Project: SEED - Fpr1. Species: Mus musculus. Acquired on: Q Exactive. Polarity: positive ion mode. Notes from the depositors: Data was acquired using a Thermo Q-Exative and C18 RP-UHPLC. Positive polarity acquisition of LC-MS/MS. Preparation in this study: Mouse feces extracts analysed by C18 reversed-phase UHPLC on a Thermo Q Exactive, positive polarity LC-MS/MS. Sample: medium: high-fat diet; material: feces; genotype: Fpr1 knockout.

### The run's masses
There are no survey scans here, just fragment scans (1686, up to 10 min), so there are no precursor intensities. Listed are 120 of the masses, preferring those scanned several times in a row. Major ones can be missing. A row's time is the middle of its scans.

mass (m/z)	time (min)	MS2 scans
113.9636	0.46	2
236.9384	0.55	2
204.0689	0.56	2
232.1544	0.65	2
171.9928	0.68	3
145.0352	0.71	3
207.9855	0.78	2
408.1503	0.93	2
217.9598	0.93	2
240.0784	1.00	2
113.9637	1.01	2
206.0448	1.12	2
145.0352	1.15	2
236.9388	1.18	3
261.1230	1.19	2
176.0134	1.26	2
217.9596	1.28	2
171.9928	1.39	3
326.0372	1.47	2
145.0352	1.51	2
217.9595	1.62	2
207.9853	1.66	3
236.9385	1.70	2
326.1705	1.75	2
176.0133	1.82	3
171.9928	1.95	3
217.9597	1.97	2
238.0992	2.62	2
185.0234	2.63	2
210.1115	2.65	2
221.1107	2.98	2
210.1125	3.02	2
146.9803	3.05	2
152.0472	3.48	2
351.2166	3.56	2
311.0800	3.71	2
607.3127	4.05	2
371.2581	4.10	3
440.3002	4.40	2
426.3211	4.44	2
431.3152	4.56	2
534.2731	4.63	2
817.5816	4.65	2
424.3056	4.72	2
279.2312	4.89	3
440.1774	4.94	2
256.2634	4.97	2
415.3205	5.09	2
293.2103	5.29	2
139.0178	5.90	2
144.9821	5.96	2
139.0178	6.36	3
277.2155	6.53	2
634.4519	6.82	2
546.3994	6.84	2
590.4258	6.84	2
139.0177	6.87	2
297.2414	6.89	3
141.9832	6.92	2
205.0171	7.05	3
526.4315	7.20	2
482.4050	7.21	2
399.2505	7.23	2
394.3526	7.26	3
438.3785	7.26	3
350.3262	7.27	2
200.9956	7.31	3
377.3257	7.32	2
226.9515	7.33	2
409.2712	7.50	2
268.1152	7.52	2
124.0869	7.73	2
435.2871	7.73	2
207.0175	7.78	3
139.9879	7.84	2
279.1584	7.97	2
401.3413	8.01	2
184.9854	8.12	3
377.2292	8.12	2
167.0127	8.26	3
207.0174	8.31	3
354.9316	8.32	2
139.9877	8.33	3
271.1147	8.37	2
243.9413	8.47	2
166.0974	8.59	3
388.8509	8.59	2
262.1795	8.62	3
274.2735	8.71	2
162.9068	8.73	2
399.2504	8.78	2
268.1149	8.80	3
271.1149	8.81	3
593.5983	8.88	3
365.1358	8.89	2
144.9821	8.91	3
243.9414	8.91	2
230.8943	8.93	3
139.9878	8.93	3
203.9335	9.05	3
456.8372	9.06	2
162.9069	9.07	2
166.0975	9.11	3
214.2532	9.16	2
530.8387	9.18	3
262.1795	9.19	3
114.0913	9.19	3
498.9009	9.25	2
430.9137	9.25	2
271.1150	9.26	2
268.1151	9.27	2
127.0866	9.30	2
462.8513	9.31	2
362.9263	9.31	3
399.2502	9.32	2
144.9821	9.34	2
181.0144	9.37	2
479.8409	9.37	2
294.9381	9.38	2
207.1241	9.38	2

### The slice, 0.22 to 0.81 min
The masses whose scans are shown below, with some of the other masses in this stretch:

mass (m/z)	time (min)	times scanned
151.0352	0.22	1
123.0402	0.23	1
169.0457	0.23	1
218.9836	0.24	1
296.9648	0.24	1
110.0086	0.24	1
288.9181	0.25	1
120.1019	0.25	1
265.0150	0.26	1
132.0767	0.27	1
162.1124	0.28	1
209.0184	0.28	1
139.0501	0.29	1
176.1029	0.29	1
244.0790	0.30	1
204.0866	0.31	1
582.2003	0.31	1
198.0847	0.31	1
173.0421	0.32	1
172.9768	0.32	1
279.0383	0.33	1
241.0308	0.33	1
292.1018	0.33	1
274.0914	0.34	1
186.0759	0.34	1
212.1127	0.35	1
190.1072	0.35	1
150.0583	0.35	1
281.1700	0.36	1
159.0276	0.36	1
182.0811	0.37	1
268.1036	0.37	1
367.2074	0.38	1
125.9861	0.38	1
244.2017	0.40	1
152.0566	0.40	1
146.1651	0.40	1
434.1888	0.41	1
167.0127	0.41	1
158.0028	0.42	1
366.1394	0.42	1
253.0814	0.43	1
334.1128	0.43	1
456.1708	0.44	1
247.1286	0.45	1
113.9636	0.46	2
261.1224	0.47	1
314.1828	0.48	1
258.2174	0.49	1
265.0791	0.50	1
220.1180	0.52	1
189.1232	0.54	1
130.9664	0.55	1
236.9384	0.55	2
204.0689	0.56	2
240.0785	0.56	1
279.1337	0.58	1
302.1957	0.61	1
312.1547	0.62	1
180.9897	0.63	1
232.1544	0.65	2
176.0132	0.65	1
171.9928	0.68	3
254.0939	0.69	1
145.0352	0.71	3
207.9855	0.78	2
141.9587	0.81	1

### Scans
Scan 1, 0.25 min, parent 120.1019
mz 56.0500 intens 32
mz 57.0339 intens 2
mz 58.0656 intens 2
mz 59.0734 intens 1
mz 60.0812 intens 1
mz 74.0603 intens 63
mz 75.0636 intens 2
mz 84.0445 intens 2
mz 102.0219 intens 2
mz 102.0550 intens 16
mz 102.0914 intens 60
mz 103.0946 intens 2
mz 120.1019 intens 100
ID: Composition C5H14NO2+; not identified further. Confidence 0.99.
Annotated peaks: m/z 56.0500 C3H6N+ | m/z 74.0603 C3H8NO+ (loss of C2H6O) | m/z 102.0914 C5H12NO+ (loss of H2O) | m/z 120.1019 precursor

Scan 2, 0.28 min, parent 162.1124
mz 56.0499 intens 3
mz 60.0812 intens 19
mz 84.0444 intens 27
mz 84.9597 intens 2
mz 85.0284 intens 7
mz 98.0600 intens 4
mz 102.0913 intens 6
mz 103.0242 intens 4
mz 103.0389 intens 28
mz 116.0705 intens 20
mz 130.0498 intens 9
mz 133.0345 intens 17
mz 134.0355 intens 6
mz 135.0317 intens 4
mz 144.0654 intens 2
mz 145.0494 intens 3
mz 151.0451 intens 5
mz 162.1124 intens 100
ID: Composition C7H16NO3+; not identified further. Confidence 1.00. Class: Organonitrogen compounds.
Annotated peaks: m/z 56.0499 C3H6N+ | m/z 60.0812 C3H10N+ | m/z 84.0444 C4H6NO+ | m/z 85.0284 C4H5O2+ | m/z 98.0600 C5H8NO+ | m/z 102.0913 C5H12NO+ (loss of C2H4O2) | m/z 103.0389 C4H7O3+ (loss of C3H9N) | m/z 116.0705 C5H10NO2+ (loss of C2H6O) | m/z 162.1124 precursor

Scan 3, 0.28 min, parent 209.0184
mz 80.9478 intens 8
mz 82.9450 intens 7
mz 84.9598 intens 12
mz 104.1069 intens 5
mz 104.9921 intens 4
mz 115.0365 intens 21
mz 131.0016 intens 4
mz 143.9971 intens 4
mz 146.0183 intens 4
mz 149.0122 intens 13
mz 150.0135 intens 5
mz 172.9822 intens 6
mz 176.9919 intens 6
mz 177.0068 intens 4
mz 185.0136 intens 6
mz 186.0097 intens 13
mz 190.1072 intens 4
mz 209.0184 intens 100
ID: Neutral losses: CH4O to 176.9919.

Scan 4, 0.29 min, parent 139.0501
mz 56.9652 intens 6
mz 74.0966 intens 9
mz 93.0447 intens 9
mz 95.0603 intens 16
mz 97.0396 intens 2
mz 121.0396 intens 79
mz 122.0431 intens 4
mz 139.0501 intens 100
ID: C6H6N2O2, seen as [M+H]+. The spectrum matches Urocanic acid, O=C(O)C=Cc1c[nH]cn1 (MSI level 2). Belongs to Organoheterocyclic compounds > Azoles.
Annotated peaks: m/z 93.0447 C5H5N2+ (loss of CH2O2) | m/z 95.0603 C5H7N2+ (loss of CO2) | m/z 97.0396 C4H5N2O+ (loss of C2H2O) | m/z 121.0396 C6H5N2O+ (loss of H2O) | m/z 139.0501 precursor

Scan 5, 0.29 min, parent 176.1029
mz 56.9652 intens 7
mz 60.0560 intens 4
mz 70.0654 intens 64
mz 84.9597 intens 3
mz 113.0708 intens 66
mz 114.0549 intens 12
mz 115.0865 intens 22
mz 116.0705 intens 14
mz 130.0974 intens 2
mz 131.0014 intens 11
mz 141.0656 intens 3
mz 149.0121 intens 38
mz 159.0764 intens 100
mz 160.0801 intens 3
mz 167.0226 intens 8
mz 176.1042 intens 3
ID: Neutral formula C6H13N3O3 ([M+H]+); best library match Citrulline, SMILES NC(=O)NCCCC(N)C(=O)O. Class: Organic acids and derivatives > Carboxylic acids and derivatives.
Annotated peaks: m/z 70.0654 C4H8N+ | m/z 113.0708 C5H9N2O+ (loss of CH5NO2) | m/z 114.0549 C5H8NO2+ (loss of CH6N2O) | m/z 115.0865 C5H11N2O+ (loss of CH3NO2) | m/z 116.0705 C5H10NO2+ (*CCCC(N)C(=O)O) | m/z 130.0974 C5H12N3O+ (loss of CH2O2) | m/z 141.0656 C6H9N2O2+ (loss of H2O + NH3) | m/z 159.0764 C6H11N2O3+ (loss of NH3) | m/z 176.1042 precursor

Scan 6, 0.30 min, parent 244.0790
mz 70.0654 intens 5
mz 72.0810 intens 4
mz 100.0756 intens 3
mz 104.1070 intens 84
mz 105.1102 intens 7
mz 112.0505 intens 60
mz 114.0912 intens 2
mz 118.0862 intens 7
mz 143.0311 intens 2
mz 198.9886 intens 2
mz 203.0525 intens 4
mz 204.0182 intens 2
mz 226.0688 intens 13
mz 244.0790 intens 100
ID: Ion C8H15NNaO6+, likely [M+Na]+ of C8H15NO6; structure open. Confidence 0.92. Class: Organooxygen compounds.
Annotated peaks: m/z 70.0654 C4H8N+ | m/z 72.0810 C4H10N+ | m/z 104.1070 C5H14NO+ | m/z 118.0862 C5H12NO2+ | m/z 203.0525 C6H12NaO6+ (loss of C2H3N) | m/z 226.0688 C8H13NNaO5+ (loss of H2O) | m/z 244.0790 precursor
Chance of each structure for C8H15NO6 [M+Na]+: N-acetylglucosamine, CC(=O)NC1C(O)OC(CO)C(O)C1O 8% | N-Acetyl-D-Mannosamine, CC(=O)NC(C=O)C(O)C(O)C(O)CO 7% | none of these 85%

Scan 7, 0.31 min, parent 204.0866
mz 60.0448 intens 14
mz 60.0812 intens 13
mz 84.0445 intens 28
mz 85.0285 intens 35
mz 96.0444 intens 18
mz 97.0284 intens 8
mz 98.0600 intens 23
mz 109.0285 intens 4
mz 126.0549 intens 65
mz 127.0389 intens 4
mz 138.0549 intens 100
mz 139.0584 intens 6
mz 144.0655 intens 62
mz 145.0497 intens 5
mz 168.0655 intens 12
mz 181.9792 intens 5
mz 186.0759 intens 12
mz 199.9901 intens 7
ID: Composition C8H14NO5+; not identified further. Confidence 1.00. Class: Organooxygen compounds. May be an in-source fragment.
Annotated peaks: m/z 60.0448 C2H6NO+ | m/z 60.0812 C3H10N+ | m/z 84.0445 C4H6NO+ | m/z 85.0285 C4H5O2+ | m/z 96.0444 C5H6NO+ | m/z 97.0284 C5H5O2+ | m/z 98.0600 C5H8NO+ | m/z 109.0285 C6H5O2+ | m/z 126.0549 C6H8NO2+ (loss of C2H6O3) | m/z 127.0389 C6H7O3+ (loss of C2H7NO2) | m/z 138.0549 C7H8NO2+ | m/z 144.0655 C6H10NO3+ (loss of C2H4O2) | m/z 145.0497 C6H9O4+ (loss of C2H5NO) | m/z 168.0655 C8H10NO3+ (loss of 2 H2O) | m/z 186.0759 C8H12NO4+ (loss of H2O)

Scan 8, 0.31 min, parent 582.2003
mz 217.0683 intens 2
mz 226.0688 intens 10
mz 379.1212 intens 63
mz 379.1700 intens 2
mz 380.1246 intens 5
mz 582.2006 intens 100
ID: [M+Na]+ of C21H37NO16; a weak lead is COC1OC(CO)C(O)C(OC2OC(CO)C(O)C(O)C2OC2OC(CO)C(O)C(O)C2NC(C)=O)C1O or something close to it. Confidence 0.51. Class: Organooxygen compounds.
Annotated peaks: m/z 226.0688 C8H13NNaO5+ | m/z 379.1212 C13H24NaO11+ | m/z 582.2006 precursor

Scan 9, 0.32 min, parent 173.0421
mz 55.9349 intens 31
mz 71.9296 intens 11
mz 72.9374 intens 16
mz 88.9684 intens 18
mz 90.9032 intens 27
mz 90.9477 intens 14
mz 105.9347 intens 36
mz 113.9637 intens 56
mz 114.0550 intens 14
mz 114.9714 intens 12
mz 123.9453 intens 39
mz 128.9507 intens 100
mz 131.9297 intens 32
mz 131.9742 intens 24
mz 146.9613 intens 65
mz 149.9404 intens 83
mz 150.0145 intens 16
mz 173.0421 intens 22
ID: Not annotated.

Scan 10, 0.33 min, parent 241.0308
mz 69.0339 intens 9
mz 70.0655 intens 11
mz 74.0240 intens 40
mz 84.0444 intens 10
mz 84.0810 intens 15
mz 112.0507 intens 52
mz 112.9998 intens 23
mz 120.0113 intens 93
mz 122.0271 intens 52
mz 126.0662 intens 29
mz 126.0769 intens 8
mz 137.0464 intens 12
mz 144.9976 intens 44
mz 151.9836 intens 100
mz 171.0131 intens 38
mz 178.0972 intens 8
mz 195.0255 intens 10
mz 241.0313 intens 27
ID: Tentatively Cystine, NC(CSSCC(N)C(=O)O)C(=O)O (C6H12N2O4S2, [M+H]+). Confidence 0.58. Class: Carboxylic acids and derivatives.
Annotated peaks: m/z 69.0339 C4H5O+ | m/z 70.0655 C4H8N+ | m/z 74.0240 C2H4NO2+ | m/z 84.0444 C4H6NO+ | m/z 84.0810 C5H10N+ | m/z 120.0113 C3H6NO2S+ | m/z 122.0271 C3H8NO2S+ | m/z 151.9836 C3H6NO2S2+ (loss of C3H7NO2) | m/z 195.0255 C5H11N2O2S2+ (loss of CH2O2) | m/z 241.0313 precursor
Chance of each structure for C6H12N2O4S2 [M+H]+: Cystine, NC(CSSCC(N)C(=O)O)C(=O)O 58% | none of these 42%

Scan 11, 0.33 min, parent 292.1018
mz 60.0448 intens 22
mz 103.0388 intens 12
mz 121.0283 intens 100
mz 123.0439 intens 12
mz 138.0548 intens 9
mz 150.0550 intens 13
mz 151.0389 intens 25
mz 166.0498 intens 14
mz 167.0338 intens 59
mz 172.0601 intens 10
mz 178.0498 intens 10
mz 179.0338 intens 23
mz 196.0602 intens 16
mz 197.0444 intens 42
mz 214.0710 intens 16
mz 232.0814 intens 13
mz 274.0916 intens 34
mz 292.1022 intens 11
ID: Putatively N-acetylneuraminate (C11H19NO9, [M+H-H2O]+): CC(O)=NC1C(O)CC(O)(C(=O)O)OC1C(O)C(O)CO. Class: Organooxygen compounds.
Annotated peaks: m/z 60.0448 C2H6NO+ | m/z 103.0388 C4H7O3+ | m/z 121.0283 C7H5O2+ | m/z 123.0439 C7H7O2+ | m/z 138.0548 C7H8NO2+ | m/z 150.0550 C8H8NO2+ | m/z 151.0389 C8H7O3+ | m/z 166.0498 C8H8NO3+ | m/z 167.0338 C8H7O4+ | m/z 172.0601 C7H10NO4+ | m/z 178.0498 C9H8NO3+ | m/z 179.0338 C9H7O4+ | m/z 196.0602 C9H10NO4+ | m/z 197.0444 C9H9O5+ | m/z 214.0710 C9H12NO5+ (loss of C2H6O3) | m/z 232.0814 C9H14NO6+ (loss of C2H4O2) | m/z 274.0916 C11H16NO7+ (loss of H2O) | m/z 292.1022 precursor

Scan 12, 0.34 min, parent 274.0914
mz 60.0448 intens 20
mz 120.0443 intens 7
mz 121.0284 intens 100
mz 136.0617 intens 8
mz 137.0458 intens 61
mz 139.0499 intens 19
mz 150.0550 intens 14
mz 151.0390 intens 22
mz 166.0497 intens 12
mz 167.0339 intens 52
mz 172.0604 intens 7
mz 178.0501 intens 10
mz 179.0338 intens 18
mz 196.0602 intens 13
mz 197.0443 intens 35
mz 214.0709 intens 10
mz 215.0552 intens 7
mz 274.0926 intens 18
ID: Appears at about the same time as scan 11, and the two masses fit one molecule, C11H19NO9, as [M+H-H2O]+ there and [M+H-2H2O]+ here. So this ion is probably C11H16NO7+.
Annotated peaks: m/z 60.0448 C2H6NO+ | m/z 120.0443 C7H6NO+ | m/z 121.0284 C7H5O2+ | m/z 150.0550 C8H8NO2+ | m/z 151.0390 C8H7O3+ | m/z 166.0497 C8H8NO3+ | m/z 167.0339 C8H7O4+ | m/z 172.0604 C7H10NO4+ | m/z 178.0501 C9H8NO3+ | m/z 179.0338 C9H7O4+ | m/z 196.0602 C9H10NO4+ (loss of C2H6O3) | m/z 197.0443 C9H9O5+ (loss of C2H7NO2) | m/z 214.0709 C9H12NO5+ (loss of C2H4O2) | m/z 215.0552 C9H11O6+ (loss of C2H5NO) | m/z 274.0926 precursor

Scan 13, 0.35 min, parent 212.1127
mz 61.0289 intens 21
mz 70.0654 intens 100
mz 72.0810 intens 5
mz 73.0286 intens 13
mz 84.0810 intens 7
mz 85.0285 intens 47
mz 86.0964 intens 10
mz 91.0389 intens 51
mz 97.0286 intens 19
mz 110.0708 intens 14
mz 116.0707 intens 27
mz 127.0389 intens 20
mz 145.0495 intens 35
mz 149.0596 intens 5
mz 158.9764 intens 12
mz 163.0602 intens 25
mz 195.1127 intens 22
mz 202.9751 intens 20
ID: Composition C7H18NO6+; not identified further. Confidence 0.99.
Annotated peaks: m/z 61.0289 C2H5O2+ | m/z 73.0286 C3H5O2+ | m/z 85.0285 C4H5O2+ | m/z 91.0389 C3H7O3+ | m/z 97.0286 C5H5O2+ | m/z 127.0389 C6H7O3+ | m/z 145.0495 C6H9O4+ | m/z 163.0602 C6H11O5+

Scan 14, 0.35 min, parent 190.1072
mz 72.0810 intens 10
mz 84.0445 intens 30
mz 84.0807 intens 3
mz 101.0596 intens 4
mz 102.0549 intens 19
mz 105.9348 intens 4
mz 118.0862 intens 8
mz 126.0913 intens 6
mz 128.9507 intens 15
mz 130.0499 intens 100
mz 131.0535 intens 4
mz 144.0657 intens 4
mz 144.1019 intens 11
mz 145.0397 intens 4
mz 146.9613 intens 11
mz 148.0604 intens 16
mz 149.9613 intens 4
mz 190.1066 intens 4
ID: Composition C8H16NO4+; not identified further. Confidence 1.00. Class: Carboxylic acids and derivatives.
Annotated peaks: m/z 72.0810 C4H10N+ | m/z 84.0445 C4H6NO+ | m/z 101.0596 C5H9O2+ (loss of C3H7NO2) | m/z 102.0549 C4H8NO2+ (loss of C4H8O2) | m/z 118.0862 C5H12NO2+ (loss of C3H4O2) | m/z 126.0913 C7H12NO+ (loss of CH2O2 + H2O) | m/z 130.0499 C5H8NO3+ (loss of C3H8O) | m/z 144.1019 C7H14NO2+ (loss of CH2O2) | m/z 148.0604 C5H10NO4+ (loss of C3H6) | m/z 190.1066 precursor

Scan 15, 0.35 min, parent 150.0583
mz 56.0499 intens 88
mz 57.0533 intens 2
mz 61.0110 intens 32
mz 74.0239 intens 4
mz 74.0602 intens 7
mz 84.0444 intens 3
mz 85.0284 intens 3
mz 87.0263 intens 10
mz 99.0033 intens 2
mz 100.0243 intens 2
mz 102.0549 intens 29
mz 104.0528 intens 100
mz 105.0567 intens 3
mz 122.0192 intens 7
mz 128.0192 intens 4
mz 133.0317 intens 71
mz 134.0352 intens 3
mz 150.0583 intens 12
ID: Putatively Methionine (C5H11NO2S, [M+H]+): CSCCC(N)C(=O)O. Belongs to Carboxylic acids and derivatives.
Annotated peaks: m/z 56.0499 C3H6N+ (loss of C2H6O2S) | m/z 61.0110 C2H5S+ (loss of C3H7NO2) | m/z 74.0239 C2H4NO2+ (loss of C3H8S) | m/z 74.0602 C3H8NO+ (loss of C2H4OS) | m/z 84.0444 C4H6NO+ | m/z 85.0284 C4H5O2+ | m/z 87.0263 C4H7S+ (loss of CH5NO2) | m/z 102.0549 C4H8NO2+ (loss of CH4S) | m/z 104.0528 C4H10NS+ (loss of CH2O2) | m/z 133.0317 C5H9O2S+ (loss of NH3) | m/z 150.0583 precursor

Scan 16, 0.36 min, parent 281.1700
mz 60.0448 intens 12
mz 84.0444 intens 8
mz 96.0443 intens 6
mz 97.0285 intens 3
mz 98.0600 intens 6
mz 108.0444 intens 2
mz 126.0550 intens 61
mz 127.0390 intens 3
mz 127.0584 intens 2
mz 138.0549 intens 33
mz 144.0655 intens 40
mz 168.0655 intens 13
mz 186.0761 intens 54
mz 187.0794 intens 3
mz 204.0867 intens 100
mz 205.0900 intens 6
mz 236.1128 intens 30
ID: Ion C11H25N2O6+, likely [M+NH4]+ of C11H21NO6; structure open. Confidence 0.92. Class: Organooxygen compounds.
Annotated peaks: m/z 60.0448 C2H6NO+ | m/z 84.0444 C4H6NO+ | m/z 96.0443 C5H6NO+ | m/z 98.0600 C5H8NO+ | m/z 126.0550 C6H8NO2+ | m/z 138.0549 C7H8NO2+ | m/z 144.0655 C6H10NO3+ | m/z 168.0655 C8H10NO3+ | m/z 186.0761 C8H12NO4+ | m/z 204.0867 C8H14NO5+ | m/z 236.1128 C9H18NO6+ (loss of C2H7N)
Chance of each structure for C11H21NO6 [M+NH4]+: CC(=O)NC1C(OC(C)C)OC(CO)C(O)C1O 41% | CCCOC1OC(CO)C(O)C(O)C1NC(C)=O 26% | none of these 33%

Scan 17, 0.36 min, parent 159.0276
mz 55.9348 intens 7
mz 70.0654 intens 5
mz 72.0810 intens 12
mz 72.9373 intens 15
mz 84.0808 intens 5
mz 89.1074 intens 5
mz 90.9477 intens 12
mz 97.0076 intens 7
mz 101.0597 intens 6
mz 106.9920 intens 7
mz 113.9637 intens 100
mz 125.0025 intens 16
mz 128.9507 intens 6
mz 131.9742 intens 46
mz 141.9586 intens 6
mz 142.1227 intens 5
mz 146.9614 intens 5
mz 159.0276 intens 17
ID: Reads as inorganic or metal-containing ion. Confidence 0.80.

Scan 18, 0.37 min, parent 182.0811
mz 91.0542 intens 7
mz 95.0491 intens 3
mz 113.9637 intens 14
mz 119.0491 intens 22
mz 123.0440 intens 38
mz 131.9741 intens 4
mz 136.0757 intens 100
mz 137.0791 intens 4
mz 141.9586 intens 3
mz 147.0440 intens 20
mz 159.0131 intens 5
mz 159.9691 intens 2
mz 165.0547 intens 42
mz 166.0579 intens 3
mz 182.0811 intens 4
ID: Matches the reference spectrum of Tyrosine. Formula C9H11NO3, ion [M+H]+, structure NC(Cc1ccc(O)cc1)C(=O)O. Belongs to Organic acids and derivatives / Carboxylic acids and derivatives.
Annotated peaks: m/z 91.0542 C7H7+ (loss of C2H5NO3) | m/z 95.0491 C6H7O+ (loss of C3H5NO2) | m/z 119.0491 C8H7O+ (loss of CH5NO2) | m/z 123.0440 C7H7O2+ (loss of C2H5NO) | m/z 136.0757 C8H10NO+ (loss of CH2O2) | m/z 147.0440 C9H7O2+ (loss of H2O + NH3) | m/z 165.0547 C9H9O3+ (loss of NH3) | m/z 182.0811 precursor

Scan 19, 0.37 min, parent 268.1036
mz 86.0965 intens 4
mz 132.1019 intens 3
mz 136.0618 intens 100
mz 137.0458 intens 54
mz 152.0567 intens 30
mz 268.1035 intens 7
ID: Likely Adenosine, Nc1ncnc2c1ncn2C1OC(CO)C(O)C1O (C10H13N5O4, [M+H]+). Confidence 0.79. Class: Purine nucleosides.
Annotated peaks: m/z 136.0618 C5H6N5+ protonated adenine | m/z 137.0458 C5H5N4O+ | m/z 152.0567 C5H6N5O+ | m/z 268.1035 precursor
Chance of each structure for C10H13N5O4 [M+H]+: Adenosine, Nc1ncnc2c1ncn2C1OC(CO)C(O)C1O 79% | none of these 21%

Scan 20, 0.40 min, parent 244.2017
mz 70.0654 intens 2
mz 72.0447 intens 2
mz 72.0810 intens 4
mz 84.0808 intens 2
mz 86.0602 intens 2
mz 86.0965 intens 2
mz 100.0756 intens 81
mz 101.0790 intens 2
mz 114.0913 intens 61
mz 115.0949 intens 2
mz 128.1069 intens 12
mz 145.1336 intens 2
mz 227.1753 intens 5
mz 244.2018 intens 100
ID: Composition C12H26N3O2+; not identified further. Confidence 1.00. Class: Carboxylic acids and derivatives.
Annotated peaks: m/z 72.0810 C4H10N+ | m/z 100.0756 C5H10NO+ | m/z 114.0913 C6H12NO+ | m/z 128.1069 C7H14NO+ | m/z 227.1753 C12H23N2O2+ (loss of NH3) | m/z 244.2018 precursor

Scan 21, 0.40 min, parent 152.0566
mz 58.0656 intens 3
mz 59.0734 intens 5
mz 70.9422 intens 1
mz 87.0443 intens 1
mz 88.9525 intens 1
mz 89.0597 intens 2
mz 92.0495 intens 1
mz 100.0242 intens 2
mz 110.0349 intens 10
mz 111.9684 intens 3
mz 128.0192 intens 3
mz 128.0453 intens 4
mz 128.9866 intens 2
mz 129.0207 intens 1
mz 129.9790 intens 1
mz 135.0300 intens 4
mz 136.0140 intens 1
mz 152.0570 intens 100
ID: Composition C5H6N5O+; not identified further.

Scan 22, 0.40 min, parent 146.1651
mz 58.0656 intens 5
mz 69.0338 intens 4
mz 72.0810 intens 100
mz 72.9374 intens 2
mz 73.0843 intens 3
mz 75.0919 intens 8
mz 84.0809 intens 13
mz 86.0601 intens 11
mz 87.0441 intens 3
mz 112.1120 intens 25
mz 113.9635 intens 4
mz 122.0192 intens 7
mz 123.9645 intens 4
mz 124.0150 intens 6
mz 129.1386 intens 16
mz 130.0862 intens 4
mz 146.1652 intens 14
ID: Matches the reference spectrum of spermidine. Formula C7H19N3, ion [M+H]+, structure C(CN)CCNCCCN. Belongs to Organic nitrogen compounds / Organonitrogen compounds.
Annotated peaks: m/z 58.0656 C3H8N+ (loss of C4H12N2) | m/z 72.0810 C4H10N+ (*CCCCN) | m/z 75.0919 C3H11N2+ (loss of C4H9N) | m/z 129.1386 C7H17N2+ (loss of NH3) | m/z 146.1652 precursor

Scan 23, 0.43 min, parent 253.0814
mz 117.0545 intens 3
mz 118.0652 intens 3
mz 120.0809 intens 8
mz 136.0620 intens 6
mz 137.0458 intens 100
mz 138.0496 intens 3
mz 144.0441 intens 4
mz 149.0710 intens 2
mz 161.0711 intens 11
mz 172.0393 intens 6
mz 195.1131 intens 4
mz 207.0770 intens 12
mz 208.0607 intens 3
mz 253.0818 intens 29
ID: Tentative composition C11H13N2O5+.

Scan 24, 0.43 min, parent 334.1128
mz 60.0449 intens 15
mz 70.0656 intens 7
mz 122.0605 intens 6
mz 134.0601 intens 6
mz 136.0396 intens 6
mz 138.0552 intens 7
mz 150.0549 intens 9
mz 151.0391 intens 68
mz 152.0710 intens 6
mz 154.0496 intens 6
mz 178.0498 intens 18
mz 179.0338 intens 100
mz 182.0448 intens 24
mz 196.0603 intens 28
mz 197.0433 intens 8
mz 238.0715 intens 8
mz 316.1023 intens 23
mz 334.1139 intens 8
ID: Composition C13H20NO9+; not identified further. Confidence 0.99.
Annotated peaks: m/z 60.0449 C2H6NO+ | m/z 70.0656 C4H8N+ | m/z 122.0605 C7H8NO+ | m/z 134.0601 C8H8NO+ | m/z 136.0396 C7H6NO2+ | m/z 138.0552 C7H8NO2+ | m/z 150.0549 C8H8NO2+ | m/z 151.0391 C8H7O3+ | m/z 152.0710 C8H10NO2+ | m/z 154.0496 C7H8NO3+ | m/z 178.0498 C9H8NO3+ | m/z 179.0338 C9H7O4+ | m/z 182.0448 C8H8NO4+ | m/z 196.0603 C9H10NO4+ | m/z 238.0715 C11H12NO5+ | m/z 316.1023 C13H18NO8+ (loss of H2O) | m/z 334.1139 precursor

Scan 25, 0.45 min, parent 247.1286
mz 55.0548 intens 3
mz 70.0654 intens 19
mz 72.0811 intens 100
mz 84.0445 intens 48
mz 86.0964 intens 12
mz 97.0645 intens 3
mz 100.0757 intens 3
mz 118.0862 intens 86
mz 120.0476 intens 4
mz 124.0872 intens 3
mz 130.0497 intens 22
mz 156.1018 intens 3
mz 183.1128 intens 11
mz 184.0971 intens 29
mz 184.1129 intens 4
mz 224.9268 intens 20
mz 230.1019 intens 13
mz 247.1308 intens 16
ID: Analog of gamma-Glutamylleucine (CC(C)CC(NC(=O)CCC(N)C(=O)O)C(=O)O); mass difference -14.0157, -CH2. Likely C10H18N2O5, observed as [M+H]+. Likely change: one CH2 fewer (demethylated form or lower homolog). The formula is firmer than the structure.
Annotated peaks: m/z 72.0811 C4H10N+ | m/z 84.0445 C4H6NO+ | m/z 86.0964 C5H12N+ | m/z 118.0862 C5H12NO2+ | m/z 130.0497 C5H8NO3+ | m/z 156.1018 C8H14NO2+ (loss of C2H5NO3) | m/z 184.0971 C9H14NO3+ (loss of CH5NO2) | m/z 230.1019 C10H16NO5+ (loss of NH3) | m/z 247.1308 precursor

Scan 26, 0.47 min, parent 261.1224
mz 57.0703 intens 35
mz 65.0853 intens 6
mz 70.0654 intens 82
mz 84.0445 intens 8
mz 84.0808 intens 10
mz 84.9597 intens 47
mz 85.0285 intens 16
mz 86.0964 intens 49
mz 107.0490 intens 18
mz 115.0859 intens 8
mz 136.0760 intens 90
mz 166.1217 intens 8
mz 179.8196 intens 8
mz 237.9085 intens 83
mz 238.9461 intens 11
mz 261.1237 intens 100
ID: cyclo(tyrosyl-prolyl), O=C1NC(Cc2ccc(O)cc2)C(=O)N2CCCC12 or a close isomer (C14H16N2O3, [M+H]+). Confidence 0.92. Class: Carboxylic acids and derivatives.
Annotated peaks: m/z 57.0703 C4H9+ | m/z 70.0654 C4H8N+ | m/z 84.0445 C4H6NO+ | m/z 84.0808 C5H10N+ | m/z 85.0285 C4H5O2+ | m/z 86.0964 C5H12N+ | m/z 107.0490 C7H7O+ | m/z 115.0859 C5H11N2O+ | m/z 136.0760 C8H10NO+ | m/z 261.1237 precursor

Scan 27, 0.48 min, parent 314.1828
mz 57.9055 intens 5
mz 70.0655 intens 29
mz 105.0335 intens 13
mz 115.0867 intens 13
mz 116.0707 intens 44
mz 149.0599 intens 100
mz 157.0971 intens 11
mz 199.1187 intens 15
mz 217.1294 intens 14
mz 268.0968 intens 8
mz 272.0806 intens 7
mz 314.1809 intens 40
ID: Ion C13H24N5O4+, likely [M+H]+ of C13H23N5O4; structure open. This scan alone may not settle the call. Confidence 0.76.
Annotated peaks: m/z 70.0655 C4H8N+ | m/z 105.0335 C7H5O+ | m/z 115.0867 C5H11N2O+ | m/z 116.0707 C5H10NO2+ | m/z 149.0599 C9H9O2+ | m/z 157.0971 C7H13N2O2+ | m/z 199.1187 C8H15N4O2+ | m/z 217.1294 C8H17N4O3+ (loss of C5H7NO) | m/z 314.1809 precursor
Chance of each structure for C13H23N5O4 [M+H]+: CC(=O)NC(CCCNC(=N)N)C(=O)N1CCCC1C(=O)O (in silico) 15% | none of these 85%

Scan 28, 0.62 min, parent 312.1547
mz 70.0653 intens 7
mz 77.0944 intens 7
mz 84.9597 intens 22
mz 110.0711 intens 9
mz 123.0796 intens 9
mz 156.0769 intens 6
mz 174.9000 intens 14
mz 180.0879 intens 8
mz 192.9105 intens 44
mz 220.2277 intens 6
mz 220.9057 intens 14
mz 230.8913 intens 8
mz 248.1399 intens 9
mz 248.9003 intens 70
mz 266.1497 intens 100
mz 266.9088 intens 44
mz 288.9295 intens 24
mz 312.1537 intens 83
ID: Tentative composition C14H22N3O5+. This ion alone may not settle the call. Some main peaks are unassigned, so the spectrum may be mixed.

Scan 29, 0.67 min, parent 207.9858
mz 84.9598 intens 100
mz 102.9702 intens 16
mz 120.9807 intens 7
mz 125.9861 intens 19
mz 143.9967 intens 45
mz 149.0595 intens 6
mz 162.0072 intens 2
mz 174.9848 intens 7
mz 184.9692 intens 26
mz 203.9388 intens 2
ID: Reads as inorganic or metal-containing ion. Confidence 0.80.

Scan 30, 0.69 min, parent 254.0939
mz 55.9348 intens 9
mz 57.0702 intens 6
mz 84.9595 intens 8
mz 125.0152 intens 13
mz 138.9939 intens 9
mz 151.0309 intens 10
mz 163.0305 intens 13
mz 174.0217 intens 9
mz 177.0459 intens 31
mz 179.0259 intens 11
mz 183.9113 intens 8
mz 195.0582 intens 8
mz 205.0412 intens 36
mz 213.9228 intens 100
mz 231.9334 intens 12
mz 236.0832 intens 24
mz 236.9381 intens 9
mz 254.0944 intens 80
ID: Tentative composition C13H17ClNO2+. The call may need more than this one scan. Confidence 0.74.
Annotated peaks: m/z 57.0702 C4H9+ | m/z 125.0152 C7H6Cl+ | m/z 138.9939 C7H4ClO+ | m/z 151.0309 C9H8Cl+ | m/z 163.0305 C10H8Cl+ (loss of C3H9NO2) | m/z 177.0459 C11H10Cl+ (loss of C2H7NO2) | m/z 179.0259 C10H8ClO+ (loss of C3H9NO) | m/z 205.0412 C12H10ClO+ | m/z 236.0832 C13H15ClNO+ (loss of H2O) | m/z 254.0944 precursor
Chance of each structure for C13H16ClNO2 [M+H]+: Cyclohexanone, 2-(2-chlorophenyl)-6-hydroxy-2-(methylamino), CNC1(c2ccccc2Cl)CCCC(O)C1=O 15% | 4-Hydroxyketamine, CNC1(c2ccccc2Cl)CC(O)CCC1=O 11% | CNC1(c2ccccc2Cl)CCC(O)CC1=O 9% | none of these 65%

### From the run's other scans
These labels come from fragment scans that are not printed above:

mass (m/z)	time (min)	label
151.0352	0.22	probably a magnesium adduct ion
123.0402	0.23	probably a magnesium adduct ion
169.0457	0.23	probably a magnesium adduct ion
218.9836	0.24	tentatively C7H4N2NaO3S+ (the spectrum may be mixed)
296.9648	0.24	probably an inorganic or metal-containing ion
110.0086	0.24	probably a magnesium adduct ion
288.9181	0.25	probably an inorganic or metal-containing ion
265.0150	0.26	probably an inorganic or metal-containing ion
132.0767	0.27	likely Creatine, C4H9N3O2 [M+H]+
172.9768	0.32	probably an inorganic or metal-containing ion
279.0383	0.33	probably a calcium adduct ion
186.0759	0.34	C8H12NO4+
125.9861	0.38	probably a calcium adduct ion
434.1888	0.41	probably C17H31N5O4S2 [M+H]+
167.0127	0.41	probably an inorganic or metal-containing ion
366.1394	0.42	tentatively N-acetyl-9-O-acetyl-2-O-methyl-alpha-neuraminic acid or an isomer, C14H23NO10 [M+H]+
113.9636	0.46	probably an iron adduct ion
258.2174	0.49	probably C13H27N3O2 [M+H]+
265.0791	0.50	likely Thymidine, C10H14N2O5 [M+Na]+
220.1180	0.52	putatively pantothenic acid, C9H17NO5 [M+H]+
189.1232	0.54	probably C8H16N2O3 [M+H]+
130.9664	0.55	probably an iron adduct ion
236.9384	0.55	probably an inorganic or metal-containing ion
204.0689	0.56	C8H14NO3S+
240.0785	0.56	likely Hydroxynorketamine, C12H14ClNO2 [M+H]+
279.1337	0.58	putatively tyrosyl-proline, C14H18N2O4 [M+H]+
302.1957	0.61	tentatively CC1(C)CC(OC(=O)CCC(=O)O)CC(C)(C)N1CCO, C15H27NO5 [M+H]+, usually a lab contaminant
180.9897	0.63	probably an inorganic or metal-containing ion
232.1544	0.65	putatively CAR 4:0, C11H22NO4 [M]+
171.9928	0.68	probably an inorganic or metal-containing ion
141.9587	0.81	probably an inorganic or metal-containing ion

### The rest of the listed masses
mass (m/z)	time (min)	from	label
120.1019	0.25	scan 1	C5H14NO2+
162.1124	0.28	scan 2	C7H16NO3+
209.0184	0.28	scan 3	unassigned
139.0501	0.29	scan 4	putatively Urocanic acid, C6H6N2O2 [M+H]+
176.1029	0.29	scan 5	putatively Citrulline, C6H13N3O3 [M+H]+
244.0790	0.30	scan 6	probably C8H15NO6 [M+Na]+
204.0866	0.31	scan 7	C8H14NO5+
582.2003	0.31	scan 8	tentatively COC1OC(CO)C(O)C(OC2OC(CO)C(O)C(O)C2OC2OC(CO)C(O)C(O)C2NC(C)=O)C1O or an isomer, C21H37NO16 [M+Na]+
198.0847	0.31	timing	probably [M+Na]+ of the molecule that gives 176.1029 (putatively Citrulline)
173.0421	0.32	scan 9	unassigned
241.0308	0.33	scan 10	tentatively Cystine, C6H12N2O4S2 [M+H]+
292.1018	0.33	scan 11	putatively N-acetylneuraminate, C11H19NO9 [M+H-H2O]+
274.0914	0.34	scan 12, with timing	probably [M+H-2H2O]+ of the molecule that gives 292.1018 (putatively N-acetylneuraminate)
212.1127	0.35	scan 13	C7H18NO6+
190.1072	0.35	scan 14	C8H16NO4+
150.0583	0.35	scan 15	putatively Methionine, C5H11NO2S [M+H]+
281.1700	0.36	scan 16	probably C11H21NO6 [M+NH4]+
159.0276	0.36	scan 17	probably an inorganic or metal-containing ion
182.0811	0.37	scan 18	putatively Tyrosine, C9H11NO3 [M+H]+
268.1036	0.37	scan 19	likely Adenosine, C10H13N5O4 [M+H]+
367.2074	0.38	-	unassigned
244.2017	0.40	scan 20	C12H26N3O2+
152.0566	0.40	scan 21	probably C5H6N5O+
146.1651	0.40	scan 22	putatively spermidine, C7H19N3 [M+H]+
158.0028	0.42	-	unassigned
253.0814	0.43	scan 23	tentatively C11H13N2O5+
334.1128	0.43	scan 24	C13H20NO9+
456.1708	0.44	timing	probably [M+Na]+ of the molecule that gives 434.1888 (C17H31N5O4S2)
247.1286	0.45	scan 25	probably C10H18N2O5 [M+H]+
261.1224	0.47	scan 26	cyclo(tyrosyl-prolyl) or an isomer, C14H16N2O3 [M+H]+
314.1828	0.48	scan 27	probably C13H23N5O4 [M+H]+
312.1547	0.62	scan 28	tentatively C14H22N3O5+ (the spectrum may be mixed)
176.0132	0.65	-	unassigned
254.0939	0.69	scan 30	tentatively C13H17ClNO2+
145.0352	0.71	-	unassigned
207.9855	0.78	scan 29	probably an inorganic or metal-containing ion

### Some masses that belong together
- At 0.29 min, 2 masses probably come from one molecule, putatively Citrulline (C6H13N3O3): 176.1029 [M+H]+ and 198.0847 [M+Na]+.
- At 0.33 min, 2 masses probably come from one molecule, putatively N-acetylneuraminate (C11H19NO9): 292.1018 [M+H-H2O]+ and 274.0914 [M+H-2H2O]+.
- At 0.41 min, 2 masses probably come from one molecule, C17H31N5O4S2: 434.1888 [M+H]+ and 456.1708 [M+Na]+.